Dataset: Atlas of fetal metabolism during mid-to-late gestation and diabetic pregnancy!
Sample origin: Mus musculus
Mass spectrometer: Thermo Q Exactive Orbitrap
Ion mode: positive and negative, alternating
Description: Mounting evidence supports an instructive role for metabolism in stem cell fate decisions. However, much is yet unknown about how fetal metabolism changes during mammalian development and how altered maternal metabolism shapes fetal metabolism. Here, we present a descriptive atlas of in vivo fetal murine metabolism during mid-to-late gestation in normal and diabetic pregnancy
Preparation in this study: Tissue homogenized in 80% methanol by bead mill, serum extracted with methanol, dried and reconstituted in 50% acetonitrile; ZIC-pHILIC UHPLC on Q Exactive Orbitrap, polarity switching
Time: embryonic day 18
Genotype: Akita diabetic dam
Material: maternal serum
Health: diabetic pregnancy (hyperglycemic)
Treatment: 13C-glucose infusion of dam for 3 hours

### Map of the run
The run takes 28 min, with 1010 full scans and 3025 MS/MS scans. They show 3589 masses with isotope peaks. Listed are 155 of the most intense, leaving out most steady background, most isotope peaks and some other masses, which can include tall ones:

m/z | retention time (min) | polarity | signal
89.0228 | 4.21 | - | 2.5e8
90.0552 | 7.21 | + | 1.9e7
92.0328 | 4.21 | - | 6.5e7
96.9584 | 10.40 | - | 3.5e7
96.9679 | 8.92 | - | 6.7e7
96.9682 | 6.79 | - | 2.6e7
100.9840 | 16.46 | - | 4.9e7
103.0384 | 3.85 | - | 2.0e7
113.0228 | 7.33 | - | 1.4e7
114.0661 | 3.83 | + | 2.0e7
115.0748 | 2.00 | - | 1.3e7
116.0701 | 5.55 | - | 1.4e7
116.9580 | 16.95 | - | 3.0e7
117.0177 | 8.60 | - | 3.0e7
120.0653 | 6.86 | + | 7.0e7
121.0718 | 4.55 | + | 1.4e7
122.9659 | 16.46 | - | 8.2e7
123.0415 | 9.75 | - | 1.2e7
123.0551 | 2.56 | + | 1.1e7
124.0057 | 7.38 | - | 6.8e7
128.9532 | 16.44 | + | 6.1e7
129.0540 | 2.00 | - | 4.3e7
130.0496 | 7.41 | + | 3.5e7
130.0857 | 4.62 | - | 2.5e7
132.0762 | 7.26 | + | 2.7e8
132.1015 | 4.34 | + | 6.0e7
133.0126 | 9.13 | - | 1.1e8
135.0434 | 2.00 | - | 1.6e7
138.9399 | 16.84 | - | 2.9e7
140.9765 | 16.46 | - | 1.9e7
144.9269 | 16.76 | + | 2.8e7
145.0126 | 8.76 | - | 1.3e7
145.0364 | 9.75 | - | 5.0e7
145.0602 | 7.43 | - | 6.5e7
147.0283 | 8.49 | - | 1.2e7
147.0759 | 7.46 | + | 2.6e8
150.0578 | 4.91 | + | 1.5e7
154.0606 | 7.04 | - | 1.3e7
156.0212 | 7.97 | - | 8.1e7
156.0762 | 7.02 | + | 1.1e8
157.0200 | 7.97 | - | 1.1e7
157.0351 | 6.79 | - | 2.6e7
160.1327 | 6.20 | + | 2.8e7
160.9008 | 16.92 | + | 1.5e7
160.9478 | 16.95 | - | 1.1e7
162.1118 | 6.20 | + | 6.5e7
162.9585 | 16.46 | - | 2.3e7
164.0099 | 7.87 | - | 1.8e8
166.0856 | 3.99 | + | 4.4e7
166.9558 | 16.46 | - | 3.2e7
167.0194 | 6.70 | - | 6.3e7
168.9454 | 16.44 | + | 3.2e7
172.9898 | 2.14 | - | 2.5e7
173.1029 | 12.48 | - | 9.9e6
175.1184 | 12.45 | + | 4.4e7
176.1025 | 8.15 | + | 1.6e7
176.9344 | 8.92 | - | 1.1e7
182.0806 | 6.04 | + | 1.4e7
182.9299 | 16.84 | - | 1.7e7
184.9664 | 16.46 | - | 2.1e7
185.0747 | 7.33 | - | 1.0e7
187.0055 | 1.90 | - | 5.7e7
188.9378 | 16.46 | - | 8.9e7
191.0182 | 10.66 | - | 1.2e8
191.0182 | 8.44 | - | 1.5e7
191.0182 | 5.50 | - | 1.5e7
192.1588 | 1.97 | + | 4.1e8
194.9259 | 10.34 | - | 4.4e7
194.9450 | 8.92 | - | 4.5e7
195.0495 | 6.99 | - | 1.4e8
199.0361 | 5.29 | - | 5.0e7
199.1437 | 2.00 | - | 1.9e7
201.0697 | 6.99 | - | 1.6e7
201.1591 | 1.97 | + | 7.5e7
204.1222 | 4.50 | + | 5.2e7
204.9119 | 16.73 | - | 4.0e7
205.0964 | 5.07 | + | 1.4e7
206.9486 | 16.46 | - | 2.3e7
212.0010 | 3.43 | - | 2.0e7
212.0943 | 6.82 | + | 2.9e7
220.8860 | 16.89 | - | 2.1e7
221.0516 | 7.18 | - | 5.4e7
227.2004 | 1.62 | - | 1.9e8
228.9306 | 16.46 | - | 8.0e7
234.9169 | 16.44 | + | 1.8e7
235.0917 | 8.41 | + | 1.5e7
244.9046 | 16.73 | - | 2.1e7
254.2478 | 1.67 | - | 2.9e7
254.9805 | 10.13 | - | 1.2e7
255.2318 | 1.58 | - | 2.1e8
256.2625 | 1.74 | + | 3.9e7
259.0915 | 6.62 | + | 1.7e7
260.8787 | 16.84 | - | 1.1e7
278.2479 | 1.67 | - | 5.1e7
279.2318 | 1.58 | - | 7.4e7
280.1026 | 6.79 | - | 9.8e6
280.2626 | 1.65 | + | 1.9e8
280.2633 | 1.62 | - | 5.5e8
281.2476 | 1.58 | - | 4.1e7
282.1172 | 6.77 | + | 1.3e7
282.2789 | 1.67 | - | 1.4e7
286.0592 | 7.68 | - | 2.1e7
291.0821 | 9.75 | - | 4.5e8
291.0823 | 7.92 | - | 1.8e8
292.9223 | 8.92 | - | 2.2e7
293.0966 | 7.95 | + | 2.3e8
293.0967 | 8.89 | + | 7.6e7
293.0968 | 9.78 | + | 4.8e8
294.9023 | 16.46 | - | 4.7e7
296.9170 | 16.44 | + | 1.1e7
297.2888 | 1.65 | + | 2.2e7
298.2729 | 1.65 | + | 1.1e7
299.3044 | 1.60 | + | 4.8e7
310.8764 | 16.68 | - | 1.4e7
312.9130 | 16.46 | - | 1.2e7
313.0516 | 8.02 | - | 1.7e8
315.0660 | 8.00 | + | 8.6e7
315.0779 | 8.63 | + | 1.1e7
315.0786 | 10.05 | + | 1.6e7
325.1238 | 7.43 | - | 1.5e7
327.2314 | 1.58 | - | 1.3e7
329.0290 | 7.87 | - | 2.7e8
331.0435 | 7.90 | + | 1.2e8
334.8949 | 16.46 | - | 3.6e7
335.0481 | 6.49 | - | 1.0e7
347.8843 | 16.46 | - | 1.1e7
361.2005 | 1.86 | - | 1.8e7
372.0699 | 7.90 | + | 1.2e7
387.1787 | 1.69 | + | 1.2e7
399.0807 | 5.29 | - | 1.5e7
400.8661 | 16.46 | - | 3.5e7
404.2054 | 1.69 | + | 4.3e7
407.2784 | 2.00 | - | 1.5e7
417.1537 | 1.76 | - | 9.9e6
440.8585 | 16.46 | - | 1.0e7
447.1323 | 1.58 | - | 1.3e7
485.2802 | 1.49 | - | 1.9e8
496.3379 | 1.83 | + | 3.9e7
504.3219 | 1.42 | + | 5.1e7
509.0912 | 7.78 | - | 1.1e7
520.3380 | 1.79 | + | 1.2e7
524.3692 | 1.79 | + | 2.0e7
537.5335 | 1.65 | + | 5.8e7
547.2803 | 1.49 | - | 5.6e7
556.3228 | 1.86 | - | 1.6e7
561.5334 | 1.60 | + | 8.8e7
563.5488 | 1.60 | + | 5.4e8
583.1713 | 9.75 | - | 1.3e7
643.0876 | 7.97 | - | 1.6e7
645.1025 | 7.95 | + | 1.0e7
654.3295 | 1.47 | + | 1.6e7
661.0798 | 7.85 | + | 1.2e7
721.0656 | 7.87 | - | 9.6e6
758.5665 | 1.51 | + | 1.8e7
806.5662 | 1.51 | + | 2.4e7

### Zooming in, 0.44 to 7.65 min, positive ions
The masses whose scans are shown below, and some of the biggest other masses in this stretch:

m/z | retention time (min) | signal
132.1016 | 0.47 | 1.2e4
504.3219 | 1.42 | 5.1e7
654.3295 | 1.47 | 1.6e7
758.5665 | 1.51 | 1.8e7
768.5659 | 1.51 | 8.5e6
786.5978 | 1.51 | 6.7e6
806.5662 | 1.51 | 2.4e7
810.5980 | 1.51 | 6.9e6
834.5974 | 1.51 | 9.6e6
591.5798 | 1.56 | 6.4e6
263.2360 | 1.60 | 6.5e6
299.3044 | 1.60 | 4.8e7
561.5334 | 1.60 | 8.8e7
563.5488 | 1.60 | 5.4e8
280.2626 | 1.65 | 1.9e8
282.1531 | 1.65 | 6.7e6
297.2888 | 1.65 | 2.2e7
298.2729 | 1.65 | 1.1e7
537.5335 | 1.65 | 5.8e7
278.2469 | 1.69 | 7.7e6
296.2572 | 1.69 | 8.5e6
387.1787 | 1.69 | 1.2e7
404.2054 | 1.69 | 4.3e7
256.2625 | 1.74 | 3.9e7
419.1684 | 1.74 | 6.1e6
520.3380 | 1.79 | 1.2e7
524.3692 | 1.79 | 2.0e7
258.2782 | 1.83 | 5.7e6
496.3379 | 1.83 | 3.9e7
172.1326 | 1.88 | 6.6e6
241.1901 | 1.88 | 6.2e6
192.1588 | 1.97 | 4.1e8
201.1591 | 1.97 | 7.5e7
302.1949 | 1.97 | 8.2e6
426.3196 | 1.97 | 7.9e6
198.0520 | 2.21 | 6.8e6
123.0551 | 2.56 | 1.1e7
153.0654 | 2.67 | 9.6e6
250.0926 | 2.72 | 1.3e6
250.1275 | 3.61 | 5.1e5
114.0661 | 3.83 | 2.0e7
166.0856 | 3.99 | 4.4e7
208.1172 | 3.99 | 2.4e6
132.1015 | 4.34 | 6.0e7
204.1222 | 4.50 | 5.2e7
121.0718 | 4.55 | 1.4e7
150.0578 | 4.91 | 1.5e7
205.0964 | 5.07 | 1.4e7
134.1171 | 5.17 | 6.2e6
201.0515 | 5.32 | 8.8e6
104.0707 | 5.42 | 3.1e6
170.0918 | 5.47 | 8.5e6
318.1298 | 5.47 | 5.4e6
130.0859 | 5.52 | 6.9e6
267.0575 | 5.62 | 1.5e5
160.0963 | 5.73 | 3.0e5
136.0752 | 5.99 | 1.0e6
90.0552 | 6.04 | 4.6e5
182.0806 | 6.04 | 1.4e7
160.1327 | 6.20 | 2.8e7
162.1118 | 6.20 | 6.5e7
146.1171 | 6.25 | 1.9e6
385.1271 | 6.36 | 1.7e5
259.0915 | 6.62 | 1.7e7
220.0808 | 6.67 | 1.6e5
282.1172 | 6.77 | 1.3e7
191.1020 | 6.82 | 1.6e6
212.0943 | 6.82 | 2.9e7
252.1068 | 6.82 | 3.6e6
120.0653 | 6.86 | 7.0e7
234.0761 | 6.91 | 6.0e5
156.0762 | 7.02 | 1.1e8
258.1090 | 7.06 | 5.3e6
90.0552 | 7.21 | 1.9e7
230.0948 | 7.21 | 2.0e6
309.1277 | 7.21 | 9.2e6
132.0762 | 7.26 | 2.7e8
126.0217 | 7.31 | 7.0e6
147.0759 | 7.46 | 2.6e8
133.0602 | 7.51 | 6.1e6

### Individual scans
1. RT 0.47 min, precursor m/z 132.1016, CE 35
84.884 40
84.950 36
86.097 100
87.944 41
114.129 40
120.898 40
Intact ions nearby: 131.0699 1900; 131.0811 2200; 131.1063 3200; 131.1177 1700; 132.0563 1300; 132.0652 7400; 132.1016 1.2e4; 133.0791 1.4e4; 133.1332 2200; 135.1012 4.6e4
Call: C6H14NO2+; most likely C6H13NO2 as [M+H]+. No structure assigned. Some main peaks are unassigned, so the spectrum may be mixed.

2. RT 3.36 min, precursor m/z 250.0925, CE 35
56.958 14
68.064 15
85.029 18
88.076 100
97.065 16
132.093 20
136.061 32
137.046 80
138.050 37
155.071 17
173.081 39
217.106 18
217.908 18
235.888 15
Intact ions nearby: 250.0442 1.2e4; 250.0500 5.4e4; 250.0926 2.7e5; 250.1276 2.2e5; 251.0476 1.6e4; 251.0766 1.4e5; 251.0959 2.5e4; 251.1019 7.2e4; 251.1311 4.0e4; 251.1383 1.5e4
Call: Tentative composition C10H12N5O3+. Another ion of the same compound would help confirm this. The spectrum may be mixed.

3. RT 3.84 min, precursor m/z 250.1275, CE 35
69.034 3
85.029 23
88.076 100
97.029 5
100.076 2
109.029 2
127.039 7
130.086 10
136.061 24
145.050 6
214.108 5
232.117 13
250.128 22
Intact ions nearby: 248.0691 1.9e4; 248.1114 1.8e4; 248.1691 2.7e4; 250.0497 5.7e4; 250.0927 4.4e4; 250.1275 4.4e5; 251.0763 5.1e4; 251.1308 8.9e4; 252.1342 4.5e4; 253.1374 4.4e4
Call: C10H20NO6+; most likely C10H19NO6 as [M+H]+. No structure assigned. A better scan would help confirm this.
Assigned peaks:
- 250.128: precursor
- 232.117: C10H18NO5+ (loss of H2O)
- 214.108: C10H16NO4+ (loss of 2 H2O)
- 145.050: C6H9O4+ (loss of C4H11NO2)
- 136.061: C4H10NO4+ (loss of C6H10O2)
- 130.086: C6H12NO2+ (loss of C4H8O4)
- 127.039: C6H7O3+
- 97.029: C5H5O2+
- 88.076: C4H10NO+ (loss of C6H10O5)
- 85.029: C4H5O2+ (loss of C6H15NO4)
Candidates for C10H19NO6 [M+H]+, with the chance of each:
- 2-(hydroxymethyl)-6-morpholin-4-yloxane-3,4,5-triol, OCC1OC(N2CCOCC2)C(O)C(O)C1O (0.07)
- N-[3,4,5-trihydroxy-6-(hydroxymethyl)oxan-2-yl]butanamide, CCCC(=O)NC1OC(CO)C(O)C(O)C1O (0.03)
- not listed (0.90)

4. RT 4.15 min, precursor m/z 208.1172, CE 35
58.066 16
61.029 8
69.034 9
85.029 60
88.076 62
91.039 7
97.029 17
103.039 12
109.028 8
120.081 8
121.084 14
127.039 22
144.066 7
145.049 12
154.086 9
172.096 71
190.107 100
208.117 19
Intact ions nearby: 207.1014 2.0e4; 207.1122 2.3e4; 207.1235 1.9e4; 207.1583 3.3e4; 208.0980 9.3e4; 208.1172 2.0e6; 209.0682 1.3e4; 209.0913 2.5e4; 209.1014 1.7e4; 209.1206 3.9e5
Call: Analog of Kanosamine (NC(C(O)C=O)C(O)C(O)CO); mass difference +28.0313, +C2H4. Ion C8H18NO5+, neutral C8H17NO5. Treat the relationship as a lead only.
Assigned peaks:
- 208.117: precursor
- 190.107: C8H16NO4+ (loss of H2O)
- 172.096: C8H14NO3+ (loss of 2 H2O)
- 154.086: C8H12NO2+ (loss of 3 H2O)
- 145.049: C6H9O4+
- 144.066: C6H10NO3+
- 127.039: C6H7O3+
- 109.028: C6H5O2+
- 103.039: C4H7O3+ (loss of C4H11NO2)
- 97.029: C5H5O2+
- 88.076: C4H10NO+ (loss of C4H8O4)
- 85.029: C4H5O2+
- 69.034: C4H5O+
- 61.029: C2H5O2+ (loss of C6H13NO3)

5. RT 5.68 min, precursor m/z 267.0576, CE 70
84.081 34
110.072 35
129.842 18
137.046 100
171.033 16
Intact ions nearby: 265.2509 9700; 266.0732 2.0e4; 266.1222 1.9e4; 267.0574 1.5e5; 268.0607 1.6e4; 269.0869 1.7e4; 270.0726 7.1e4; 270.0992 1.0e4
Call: The ion is C9H12N2NaO6+. Another ion of the same compound would help confirm this.

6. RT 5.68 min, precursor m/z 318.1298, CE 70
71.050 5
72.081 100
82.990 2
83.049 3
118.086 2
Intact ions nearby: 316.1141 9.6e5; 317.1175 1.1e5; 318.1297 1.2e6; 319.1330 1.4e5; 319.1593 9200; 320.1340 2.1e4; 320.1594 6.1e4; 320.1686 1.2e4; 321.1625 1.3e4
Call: Ranked ion formulas (unconfirmed): C10H25NO8P+ 0.62. Top candidate: [M+H]+ of C10H24NO8P. Assuming C10H25NO8P+: peaks explained: 72.081 C4H10N+, 71.050 C4H7O+.

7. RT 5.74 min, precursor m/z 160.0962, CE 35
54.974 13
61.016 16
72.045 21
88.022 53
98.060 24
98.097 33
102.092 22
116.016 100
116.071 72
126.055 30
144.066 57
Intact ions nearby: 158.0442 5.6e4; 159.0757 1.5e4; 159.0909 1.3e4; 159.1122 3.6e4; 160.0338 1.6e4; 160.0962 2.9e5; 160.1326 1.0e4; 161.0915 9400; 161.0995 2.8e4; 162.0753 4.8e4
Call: Tentative composition C7H14NO3+.
Assigned peaks:
- 144.066: C6H10NO3+ (loss of CH4)
- 126.055: C6H8NO2+
- 116.071: C5H10NO2+ (loss of C2H4O)
- 102.092: C5H12NO+ (loss of C2H2O2)
- 98.097: C6H12N+ (loss of CH2O3)
- 98.060: C5H8NO+ (loss of C2H6O2)
- 72.045: C3H6NO+ (loss of C4H8O2)

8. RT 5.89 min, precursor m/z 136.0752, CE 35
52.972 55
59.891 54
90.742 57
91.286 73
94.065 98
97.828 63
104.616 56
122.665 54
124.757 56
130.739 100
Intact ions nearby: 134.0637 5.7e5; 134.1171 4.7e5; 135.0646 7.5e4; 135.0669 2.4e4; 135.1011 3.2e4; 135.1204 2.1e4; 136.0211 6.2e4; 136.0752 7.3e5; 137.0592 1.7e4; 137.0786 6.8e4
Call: The ion is C8H10NO+. Possibly formed in the source. Some main peaks are unassigned, so the spectrum may be mixed.

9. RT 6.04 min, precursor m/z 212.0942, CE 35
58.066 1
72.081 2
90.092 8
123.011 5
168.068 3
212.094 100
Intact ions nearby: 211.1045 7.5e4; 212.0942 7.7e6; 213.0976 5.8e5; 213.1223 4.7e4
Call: The ion is C7H18NO4S+. Class: Organic sulfonic acids and derivatives.
Assigned peaks:
- 212.094: precursor
- 168.068: C5H14NO3S+ (loss of C2H4O)
- 123.011: C3H7O3S+ (loss of C4H11NO)
- 90.092: C4H12NO+ (loss of C3H6O3S)
- 72.081: C4H10N+ (loss of C3H8O4S)
- 58.066: C3H8N+ (loss of C4H10O4S)

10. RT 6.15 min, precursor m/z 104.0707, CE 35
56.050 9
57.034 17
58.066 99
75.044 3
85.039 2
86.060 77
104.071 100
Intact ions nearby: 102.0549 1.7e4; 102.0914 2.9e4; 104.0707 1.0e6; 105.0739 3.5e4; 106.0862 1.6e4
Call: Tentatively 3-aminoisobutanoic acid, CC(CN)C(=O)O (C4H9NO2, [M+H]+).
Assigned peaks:
- 104.071: precursor
- 86.060: C4H8NO+ (loss of H2O)
- 58.066: C3H8N+ (loss of CH2O2)
- 57.034: C3H5O+ (loss of CH5NO)
- 56.050: C3H6N+ (loss of CH4O2)
Candidates for C4H9NO2 [M+H]+, with the chance of each:
- 3-aminoisobutanoic acid, CC(CN)C(=O)O (0.70)
- not listed (0.30)

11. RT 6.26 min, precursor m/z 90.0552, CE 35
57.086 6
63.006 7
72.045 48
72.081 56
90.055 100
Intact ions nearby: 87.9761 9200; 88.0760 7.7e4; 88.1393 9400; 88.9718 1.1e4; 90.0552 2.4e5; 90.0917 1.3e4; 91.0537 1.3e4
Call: The ion is C3H8NO2+. A better scan would help confirm this.

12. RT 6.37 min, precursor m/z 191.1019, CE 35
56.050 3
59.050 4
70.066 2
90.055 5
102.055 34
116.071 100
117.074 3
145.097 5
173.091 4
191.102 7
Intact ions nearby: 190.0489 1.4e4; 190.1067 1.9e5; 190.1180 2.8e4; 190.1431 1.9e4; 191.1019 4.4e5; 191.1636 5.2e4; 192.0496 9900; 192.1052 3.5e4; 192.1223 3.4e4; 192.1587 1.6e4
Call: C7H15N2O4+; most likely C7H14N2O4 as [M+H]+. No structure assigned. Class: Carboxylic acids and derivatives.
Assigned peaks:
- 191.102: precursor
- 145.097: C6H13N2O2+ (loss of CH2O2)
- 116.071: C5H10NO2+ (loss of C2H5NO2)
- 102.055: C4H8NO2+ (loss of C3H7NO2)
- 90.055: C3H8NO2+ (loss of C4H7NO2)
Candidates for C7H14N2O4 [M+H]+, with the chance of each:
- 2-[2-[carboxymethyl(methyl)amino]ethylamino]acetic acid, CN(CCNCC(=O)O)CC(=O)O (in silico) (0.11)
- CC(NCCNCC(=O)O)C(=O)O (in silico) (0.06)
- not listed (0.83)

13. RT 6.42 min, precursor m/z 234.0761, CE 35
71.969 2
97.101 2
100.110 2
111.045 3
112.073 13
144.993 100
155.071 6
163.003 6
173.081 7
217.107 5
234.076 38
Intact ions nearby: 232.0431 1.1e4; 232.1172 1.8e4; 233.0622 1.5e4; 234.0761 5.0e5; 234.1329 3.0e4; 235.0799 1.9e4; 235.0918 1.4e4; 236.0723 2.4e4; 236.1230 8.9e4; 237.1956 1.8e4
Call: Tentatively C[N+](C)(CCO)CCCS(=O)(=O)[O-] (C7H17NO4S, [M+Na]+). Class: Organic sulfonic acids and derivatives.
Assigned peaks:
- 234.076: precursor
- 163.003: C3H8NaO4S+ (loss of C4H9N)
- 144.993: C3H6NaO3S+ (loss of C4H11NO)
- 112.073: C4H11NNaO+ (loss of C3H6O3S)
Candidates for C7H17NO4S [M+Na]+, with the chance of each:
- C[N+](C)(CCO)CCCS(=O)(=O)[O-] (0.59)
- not listed (0.41)

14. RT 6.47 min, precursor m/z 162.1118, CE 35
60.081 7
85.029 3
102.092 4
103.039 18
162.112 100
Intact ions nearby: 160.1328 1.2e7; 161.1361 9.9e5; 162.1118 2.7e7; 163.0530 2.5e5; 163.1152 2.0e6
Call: The ion is C7H16NO3+.
Assigned peaks:
- 162.112: precursor
- 103.039: C4H7O3+ (loss of C3H9N)
- 102.092: C5H12NO+ (loss of C2H4O2)
- 85.029: C4H5O2+
- 60.081: C3H10N+ (loss of C4H6O3)

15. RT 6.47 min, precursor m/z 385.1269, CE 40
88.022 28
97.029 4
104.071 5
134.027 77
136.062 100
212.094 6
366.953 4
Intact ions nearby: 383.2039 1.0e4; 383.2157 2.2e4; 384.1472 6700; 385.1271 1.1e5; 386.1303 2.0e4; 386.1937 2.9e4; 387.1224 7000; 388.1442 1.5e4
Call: S-adenosylhomocysteine, Nc1ncnc2c1ncn2C1OC(CSCCC(N)C(=O)O)C(O)C1O; C14H20N6O5S, [M+H]+. No standard was run. Class: 5'-deoxyribonucleosides.
Assigned peaks:
- 136.062: C5H6N5+ protonated adenine
- 134.027: C4H8NO2S+ (*SCCC(N)C(=O)O)
- 104.071: C4H10NO2+ (*CCC(N)C(=O)O)
- 97.029: C5H5O2+
- 88.022: C3H6NS+
Candidates for C14H20N6O5S [M+H]+, with the chance of each:
- S-adenosylhomocysteine, Nc1ncnc2c1ncn2C1OC(CSCCC(N)C(=O)O)C(O)C1O (0.91)
- not listed (0.09)

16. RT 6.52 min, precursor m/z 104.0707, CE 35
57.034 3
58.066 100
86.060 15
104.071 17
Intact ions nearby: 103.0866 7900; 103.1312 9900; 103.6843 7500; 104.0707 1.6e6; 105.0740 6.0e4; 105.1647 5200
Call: Likely 3-aminoisobutanoic acid, CC(CN)C(=O)O (C4H9NO2, [M+H]+).
Assigned peaks:
- 104.071: precursor
- 86.060: C4H8NO+ (loss of H2O)
- 58.066: C3H8N+ (loss of CH2O2)
Candidates for C4H9NO2 [M+H]+, with the chance of each:
- 3-aminoisobutanoic acid, CC(CN)C(=O)O (0.70)
- not listed (0.30)

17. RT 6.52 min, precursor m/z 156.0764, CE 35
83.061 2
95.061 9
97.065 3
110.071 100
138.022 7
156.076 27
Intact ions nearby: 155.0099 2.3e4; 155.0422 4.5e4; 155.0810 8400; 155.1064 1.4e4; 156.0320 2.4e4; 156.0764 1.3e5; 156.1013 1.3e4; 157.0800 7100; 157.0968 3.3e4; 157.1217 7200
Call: histidine, NC(Cc1c[nH]cn1)C(=O)O; C6H9N3O2, [M+H]+. No standard was run. Class: Carboxylic acids and derivatives.
Assigned peaks:
- 156.076: precursor
- 110.071: C5H8N3+ histidine immonium
- 95.061: C5H7N2+ (loss of CH3NO2)
Candidates for C6H9N3O2 [M+H]+, with the chance of each:
- histidine, NC(Cc1c[nH]cn1)C(=O)O (0.95)
- not listed (0.05)

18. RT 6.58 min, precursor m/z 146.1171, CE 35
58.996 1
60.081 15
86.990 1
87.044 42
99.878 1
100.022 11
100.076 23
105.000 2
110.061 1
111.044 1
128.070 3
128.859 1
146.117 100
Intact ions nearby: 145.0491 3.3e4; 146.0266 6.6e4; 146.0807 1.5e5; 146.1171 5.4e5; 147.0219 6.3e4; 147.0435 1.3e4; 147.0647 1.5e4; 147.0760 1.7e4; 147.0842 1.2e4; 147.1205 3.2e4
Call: The ion is C7H16NO2+.
Assigned peaks:
- 146.117: precursor
- 100.076: C5H10NO+ (loss of C2H6O)
- 87.044: C4H7O2+ (loss of C3H9N)
- 60.081: C3H10N+ (loss of C4H6O2)
Candidates for C7H16NO2 [M]+, with the chance of each:
- Acetylcholine, CC(=O)OCC[N+](C)(C)C (0.41)
- Deoxycarnitine, C[N+](C)(C)CCCC(=O)O (0.13)
- not listed (0.46)

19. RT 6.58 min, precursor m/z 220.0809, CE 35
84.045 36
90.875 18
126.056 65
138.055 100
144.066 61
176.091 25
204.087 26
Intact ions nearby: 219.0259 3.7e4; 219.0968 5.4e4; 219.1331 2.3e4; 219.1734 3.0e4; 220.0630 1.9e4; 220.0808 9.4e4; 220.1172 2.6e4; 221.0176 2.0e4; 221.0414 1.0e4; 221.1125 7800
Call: The ion is C8H14NO6+. Class: Organooxygen compounds.
Assigned peaks:
- 176.091: C7H14NO4+ (loss of CO2)
- 144.066: C6H10NO3+ (loss of C2H4O3)
- 138.055: C7H8NO2+
- 126.056: C6H8NO2+ (loss of C2H6O4)
- 84.045: C4H6NO+ (loss of C4H8O5)
Candidates for C8H15NO7 [M+H-H2O]+, with the chance of each:
- CC(=O)NC1C(OO)OC(CO)C(O)C1O (0.11)
- CC(=O)NC1C(O)OC(CO)C(O)C1OO (in silico) (0.03)
- not listed (0.86)

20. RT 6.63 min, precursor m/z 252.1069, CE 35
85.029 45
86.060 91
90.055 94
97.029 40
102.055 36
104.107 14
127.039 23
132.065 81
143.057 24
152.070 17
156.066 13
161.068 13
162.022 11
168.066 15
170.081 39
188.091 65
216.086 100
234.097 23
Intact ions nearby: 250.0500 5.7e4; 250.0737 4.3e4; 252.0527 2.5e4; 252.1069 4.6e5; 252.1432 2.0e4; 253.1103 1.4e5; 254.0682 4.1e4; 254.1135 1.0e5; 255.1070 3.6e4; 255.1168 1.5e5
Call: Neutral losses: H2O to 234.097, 2 H2O to 216.086, CH2O2 + H2O to 188.091, C6H10O5 to 90.055. Small ions: 132.065 C5H10NO3+, 104.107 C5H14NO+, 102.055 C4H8NO2+, 97.029 C5H5O2+, 90.055 C3H8NO2+, 86.060 C4H8NO+, 85.029 C4H5O2+.

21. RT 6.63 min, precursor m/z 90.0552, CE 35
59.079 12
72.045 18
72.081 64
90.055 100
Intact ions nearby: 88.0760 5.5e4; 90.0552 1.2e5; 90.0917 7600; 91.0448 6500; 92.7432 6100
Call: The ion is C3H8NO2+. A better scan would help confirm this.

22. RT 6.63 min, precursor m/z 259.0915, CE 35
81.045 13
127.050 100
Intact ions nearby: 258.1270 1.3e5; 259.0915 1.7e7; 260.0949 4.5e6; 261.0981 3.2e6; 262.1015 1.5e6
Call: C10H15N2O6+; most likely C10H14N2O6 as [M+H]+. No structure assigned.
Assigned peaks:
- 127.050: C5H7N2O2+ (loss of C5H8O4)
- 81.045: C4H5N2+ (loss of C6H10O6)
Candidates for C10H14N2O6 [M+H]+, with the chance of each:
- Imidazoleacetic acid riboside, O=C(O)Cc1cn(C2OC(CO)C(O)C2O)cn1 (0.45)
- not listed (0.55)

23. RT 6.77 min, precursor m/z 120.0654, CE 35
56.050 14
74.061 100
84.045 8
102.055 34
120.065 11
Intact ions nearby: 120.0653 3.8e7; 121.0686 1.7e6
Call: C4H10NO3+; most likely C4H9NO3 as [M+H]+. No structure assigned. Class: Carboxylic acids and derivatives.
Assigned peaks:
- 120.065: precursor
- 102.055: C4H8NO2+ (loss of H2O)
- 84.045: C4H6NO+ (loss of 2 H2O)
- 74.061: C3H8NO+ (loss of CH2O2)
- 56.050: C3H6N+ (loss of CH2O2 + H2O)
Candidates for C4H9NO3 [M+H]+, with the chance of each:
- threonine, CC(O)C(N)C(=O)O (0.16)
- not listed (0.84)

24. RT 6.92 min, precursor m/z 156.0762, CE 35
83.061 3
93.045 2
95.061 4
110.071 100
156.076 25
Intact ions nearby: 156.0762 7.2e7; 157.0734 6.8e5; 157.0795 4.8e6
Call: histidine, NC(Cc1c[nH]cn1)C(=O)O; C6H9N3O2, [M+H]+. No standard was run. Class: Carboxylic acids and derivatives.
Assigned peaks:
- 156.076: precursor
- 110.071: C5H8N3+ histidine immonium
- 95.061: C5H7N2+ (loss of CH3NO2)
Candidates for C6H9N3O2 [M+H]+, with the chance of each:
- histidine, NC(Cc1c[nH]cn1)C(=O)O (0.91)
- not listed (0.09)

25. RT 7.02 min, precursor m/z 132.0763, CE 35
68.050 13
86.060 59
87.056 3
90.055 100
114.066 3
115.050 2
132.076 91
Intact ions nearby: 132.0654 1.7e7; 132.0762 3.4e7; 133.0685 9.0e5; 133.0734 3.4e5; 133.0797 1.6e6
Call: [M+H]+ of Creatine (C4H9N3O2); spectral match. CN(CC(=O)O)C(=N)N. (Organic acids and derivatives / Carboxylic acids and derivatives).
Assigned peaks:
- 132.076: precursor
- 115.050: C4H7N2O2+ (loss of NH3)
- 114.066: C4H8N3O+ (loss of H2O)
- 90.055: C3H8NO2+ (loss of CH2N2)
- 87.056: C3H7N2O+ (loss of CH3NO)

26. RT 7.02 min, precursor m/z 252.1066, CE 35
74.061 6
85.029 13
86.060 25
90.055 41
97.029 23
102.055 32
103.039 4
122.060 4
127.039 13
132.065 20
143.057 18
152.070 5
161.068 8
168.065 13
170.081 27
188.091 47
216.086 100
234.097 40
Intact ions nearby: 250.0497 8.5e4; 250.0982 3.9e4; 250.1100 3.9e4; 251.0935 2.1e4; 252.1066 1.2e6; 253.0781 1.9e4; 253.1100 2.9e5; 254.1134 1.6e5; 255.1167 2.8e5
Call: C9H18NO7+; most likely C9H17NO7 as [M+H]+. No structure assigned. Class: Carboxylic acids and derivatives.
Assigned peaks:
- 234.097: C9H16NO6+ (loss of H2O)
- 216.086: C9H14NO5+ (loss of 2 H2O)
- 188.091: C8H14NO4+ (loss of CH2O2 + H2O)
- 170.081: C8H12NO3+
- 168.065: C8H10NO3+
- 152.070: C8H10NO2+
- 132.065: C5H10NO3+ (loss of C4H8O4)
- 127.039: C6H7O3+
- 102.055: C4H8NO2+ (loss of C5H10O5)
- 97.029: C5H5O2+
- 90.055: C3H8NO2+ (loss of C6H10O5)
- 86.060: C4H8NO+ (loss of C5H10O6)
- 85.029: C4H5O2+ (loss of C5H13NO5)
- 74.061: C3H8NO+ (loss of C6H10O6)
Candidates for C9H17NO7 [M+H]+, with the chance of each:
- N-(1-Deoxy-1-fructosyl)alanine, CC(NCC1(O)OC(CO)C(O)C1O)C(=O)O (0.17)
- N-(1-deoxy-fructopyranos-1-yl)-alanine betaine, CC(NCC1(O)OCC(O)C(O)C1O)C(=O)O (0.11)
- CC(NCC(=O)C(O)C(O)C(O)CO)C(=O)O (0.06)
- CC(NC(C=O)C(O)C(O)C(O)CO)C(=O)O (0.04)
- CC(NC1(CO)OCC(O)C(O)C1O)C(=O)O (0.04)
- not listed (0.58)

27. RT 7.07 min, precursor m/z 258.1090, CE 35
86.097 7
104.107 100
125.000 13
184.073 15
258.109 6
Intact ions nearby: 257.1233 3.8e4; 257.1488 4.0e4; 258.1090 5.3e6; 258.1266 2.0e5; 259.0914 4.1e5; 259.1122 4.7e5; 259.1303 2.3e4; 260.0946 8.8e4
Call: Glycero-3-phosphocholine, C8H20NO6P, [M+H]+, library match (level 2). SMILES OCC(O)COP(=O)([O-])OCC[N+](C)(C)C. Compound class: Lipids and lipid-like molecules / Glycerophospholipids.
Assigned peaks:
- 258.109: precursor
- 184.073: C5H15NO4P+ (loss of C3H6O2)
- 125.000: C2H6O4P+ (loss of C6H15NO2)
- 104.107: C5H14NO+ (loss of C3H7O5P)
- 86.097: C5H12N+ (loss of C3H9O6P)

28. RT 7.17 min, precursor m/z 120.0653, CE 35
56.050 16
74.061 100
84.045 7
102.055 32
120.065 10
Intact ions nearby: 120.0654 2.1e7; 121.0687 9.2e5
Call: C4H10NO3+; most likely C4H9NO3 as [M+H]+. No structure assigned. Class: Carboxylic acids and derivatives.
Assigned peaks:
- 120.065: precursor
- 102.055: C4H8NO2+ (loss of H2O)
- 84.045: C4H6NO+ (loss of 2 H2O)
- 74.061: C3H8NO+ (loss of CH2O2)
- 56.050: C3H6N+ (loss of CH2O2 + H2O)
Candidates for C4H9NO3 [M+H]+, with the chance of each:
- threonine, CC(O)C(N)C(=O)O (0.16)
- not listed (0.84)

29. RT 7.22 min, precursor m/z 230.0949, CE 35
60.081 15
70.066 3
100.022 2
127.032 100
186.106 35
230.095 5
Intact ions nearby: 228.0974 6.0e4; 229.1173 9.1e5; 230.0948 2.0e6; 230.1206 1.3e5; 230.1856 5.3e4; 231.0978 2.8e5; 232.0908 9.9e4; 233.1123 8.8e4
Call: Neutral formula C9H15N3O2S ([M+H]+); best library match Ergothioneine, SMILES C[N+](C)(C)C(Cc1c[nH]c(=S)[nH]1)C(=O)[O-]. Belongs to Organic acids and derivatives / Carboxylic acids and derivatives.
Assigned peaks:
- 230.095: precursor
- 186.106: C8H16N3S+ (loss of CO2)
- 127.032: C5H7N2S+ (loss of C4H9NO2)
- 100.022: C4H6NS+ (loss of C5H10N2O2)
- 60.081: C3H10N+ protonated trimethylamine

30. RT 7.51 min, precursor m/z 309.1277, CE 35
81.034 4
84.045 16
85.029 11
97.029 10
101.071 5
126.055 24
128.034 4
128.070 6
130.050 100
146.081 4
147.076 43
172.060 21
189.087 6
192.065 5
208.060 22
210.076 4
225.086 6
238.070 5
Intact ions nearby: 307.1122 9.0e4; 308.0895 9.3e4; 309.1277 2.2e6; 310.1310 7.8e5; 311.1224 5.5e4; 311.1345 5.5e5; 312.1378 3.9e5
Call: Neutral losses: C6H10O5 to 147.076. Small ions: 147.076 C5H11N2O3+, 130.050 C5H8NO3+, 97.029 C5H5O2+, 85.029 C4H5O2+, 84.045 C4H6NO+. Possible markers: 84.045 (glutamate or glutamine fragment).

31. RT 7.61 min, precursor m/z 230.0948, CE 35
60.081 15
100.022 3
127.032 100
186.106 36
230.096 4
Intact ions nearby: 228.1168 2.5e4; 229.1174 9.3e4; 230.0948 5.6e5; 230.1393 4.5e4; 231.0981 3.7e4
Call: [M+H]+, C9H15N3O2S, C[N+](C)(C)C(Cc1c[nH]c(=S)[nH]1)C(=O)[O-], Ergothioneine [level 2]. (Organic acids and derivatives > Carboxylic acids and derivatives).
Assigned peaks:
- 230.096: precursor
- 186.106: C8H16N3S+ (loss of CO2)
- 127.032: C5H7N2S+ (loss of C4H9NO2)
- 100.022: C4H6NS+ (loss of C5H10N2O2)
- 60.081: C3H10N+ protonated trimethylamine

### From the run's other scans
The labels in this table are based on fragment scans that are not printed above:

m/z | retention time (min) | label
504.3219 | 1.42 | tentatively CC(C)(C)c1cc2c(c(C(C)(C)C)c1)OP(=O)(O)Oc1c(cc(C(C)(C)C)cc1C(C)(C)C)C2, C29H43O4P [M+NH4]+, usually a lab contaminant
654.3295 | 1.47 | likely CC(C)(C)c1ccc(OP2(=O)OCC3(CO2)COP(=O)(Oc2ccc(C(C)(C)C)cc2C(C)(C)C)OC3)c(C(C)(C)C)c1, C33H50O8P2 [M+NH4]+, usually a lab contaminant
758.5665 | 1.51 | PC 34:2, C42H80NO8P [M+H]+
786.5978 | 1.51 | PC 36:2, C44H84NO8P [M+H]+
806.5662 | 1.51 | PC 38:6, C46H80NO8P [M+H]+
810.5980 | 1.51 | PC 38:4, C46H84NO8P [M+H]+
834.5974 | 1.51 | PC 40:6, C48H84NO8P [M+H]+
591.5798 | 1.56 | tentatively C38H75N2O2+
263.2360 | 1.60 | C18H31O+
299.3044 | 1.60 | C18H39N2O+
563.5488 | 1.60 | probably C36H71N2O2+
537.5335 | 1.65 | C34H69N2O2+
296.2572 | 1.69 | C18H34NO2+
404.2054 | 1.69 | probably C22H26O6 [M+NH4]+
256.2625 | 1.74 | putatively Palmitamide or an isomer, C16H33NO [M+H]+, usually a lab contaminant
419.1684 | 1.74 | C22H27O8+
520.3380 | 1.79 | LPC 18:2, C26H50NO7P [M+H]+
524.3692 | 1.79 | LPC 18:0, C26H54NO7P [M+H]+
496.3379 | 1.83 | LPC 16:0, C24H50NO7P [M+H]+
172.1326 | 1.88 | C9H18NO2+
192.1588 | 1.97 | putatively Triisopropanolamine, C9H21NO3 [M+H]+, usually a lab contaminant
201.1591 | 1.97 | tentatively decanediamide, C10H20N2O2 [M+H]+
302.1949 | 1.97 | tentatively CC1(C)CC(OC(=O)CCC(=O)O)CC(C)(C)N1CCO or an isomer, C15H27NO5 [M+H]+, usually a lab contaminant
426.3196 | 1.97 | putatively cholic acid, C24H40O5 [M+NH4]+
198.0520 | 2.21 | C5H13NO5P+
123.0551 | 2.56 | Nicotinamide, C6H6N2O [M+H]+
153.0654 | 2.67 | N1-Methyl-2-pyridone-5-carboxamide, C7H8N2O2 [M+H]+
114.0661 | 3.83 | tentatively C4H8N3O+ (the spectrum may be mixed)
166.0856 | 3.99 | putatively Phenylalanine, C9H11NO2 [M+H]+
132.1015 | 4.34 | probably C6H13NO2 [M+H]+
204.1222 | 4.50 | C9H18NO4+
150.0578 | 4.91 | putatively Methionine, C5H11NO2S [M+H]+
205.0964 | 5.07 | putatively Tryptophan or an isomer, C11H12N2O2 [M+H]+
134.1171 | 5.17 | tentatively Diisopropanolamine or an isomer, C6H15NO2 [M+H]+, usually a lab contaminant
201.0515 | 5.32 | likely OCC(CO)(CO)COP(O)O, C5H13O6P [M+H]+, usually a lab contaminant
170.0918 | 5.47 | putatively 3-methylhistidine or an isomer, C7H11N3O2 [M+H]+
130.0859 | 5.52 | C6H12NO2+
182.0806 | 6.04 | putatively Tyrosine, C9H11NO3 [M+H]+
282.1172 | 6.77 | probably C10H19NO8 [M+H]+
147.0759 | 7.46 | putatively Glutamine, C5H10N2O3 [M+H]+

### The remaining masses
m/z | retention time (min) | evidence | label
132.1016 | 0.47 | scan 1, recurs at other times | probably C6H13NO2 [M+H]+ (the spectrum may be mixed) (perhaps background, or a peak's tail)
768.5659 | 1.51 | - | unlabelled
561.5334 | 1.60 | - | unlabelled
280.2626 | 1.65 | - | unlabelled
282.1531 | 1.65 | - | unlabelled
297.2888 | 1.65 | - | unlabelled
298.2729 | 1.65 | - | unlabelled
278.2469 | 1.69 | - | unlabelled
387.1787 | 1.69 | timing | probably [M+H]+ of the molecule that gives 404.2054 (C22H26O6)
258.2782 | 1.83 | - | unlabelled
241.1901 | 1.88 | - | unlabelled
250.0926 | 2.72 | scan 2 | tentatively C10H12N5O3+ (the spectrum may be mixed)
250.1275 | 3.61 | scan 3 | probably C10H19NO6 [M+H]+
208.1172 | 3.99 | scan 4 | C8H18NO5+
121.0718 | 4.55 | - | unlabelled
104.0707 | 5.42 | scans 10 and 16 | likely 3-aminoisobutanoic acid, C4H9NO2 [M+H]+
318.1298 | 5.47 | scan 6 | unlabelled
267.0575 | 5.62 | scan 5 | probably C9H12N2NaO6+
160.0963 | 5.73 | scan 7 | tentatively C7H14NO3+
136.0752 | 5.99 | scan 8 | probably C8H10NO+ (the spectrum may be mixed)
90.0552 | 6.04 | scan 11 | probably C3H8NO2+
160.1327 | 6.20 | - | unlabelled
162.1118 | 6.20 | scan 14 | C7H16NO3+
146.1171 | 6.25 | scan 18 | C7H16NO2+
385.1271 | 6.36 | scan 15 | S-adenosylhomocysteine, C14H20N6O5S [M+H]+
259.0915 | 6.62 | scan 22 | probably C10H14N2O6 [M+H]+
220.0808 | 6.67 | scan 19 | C8H14NO6+
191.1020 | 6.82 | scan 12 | probably C7H14N2O4 [M+H]+
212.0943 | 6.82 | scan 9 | C7H18NO4S+
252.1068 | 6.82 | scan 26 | probably C9H17NO7 [M+H]+
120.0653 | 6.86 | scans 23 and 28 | probably C4H9NO3 [M+H]+
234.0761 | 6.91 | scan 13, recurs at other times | tentatively C[N+](C)(CCO)CCCS(=O)(=O)[O-], C7H17NO4S [M+Na]+, usually a lab contaminant (perhaps background, or a peak's tail)
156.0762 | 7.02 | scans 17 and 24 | histidine, C6H9N3O2 [M+H]+
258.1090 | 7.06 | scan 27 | putatively Glycero-3-phosphocholine, C8H20NO6P [M+H]+
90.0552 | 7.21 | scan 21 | probably C3H8NO2+
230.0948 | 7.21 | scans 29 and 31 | putatively Ergothioneine, C9H15N3O2S [M+H]+
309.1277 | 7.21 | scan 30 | unlabelled
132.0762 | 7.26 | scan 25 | putatively Creatine, C4H9N3O2 [M+H]+
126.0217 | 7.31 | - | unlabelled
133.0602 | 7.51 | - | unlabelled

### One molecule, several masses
- At 1.69 min, 2 masses probably come from one molecule, C22H26O6: 404.2054 [M+NH4]+ and 387.1787 [M+H]+.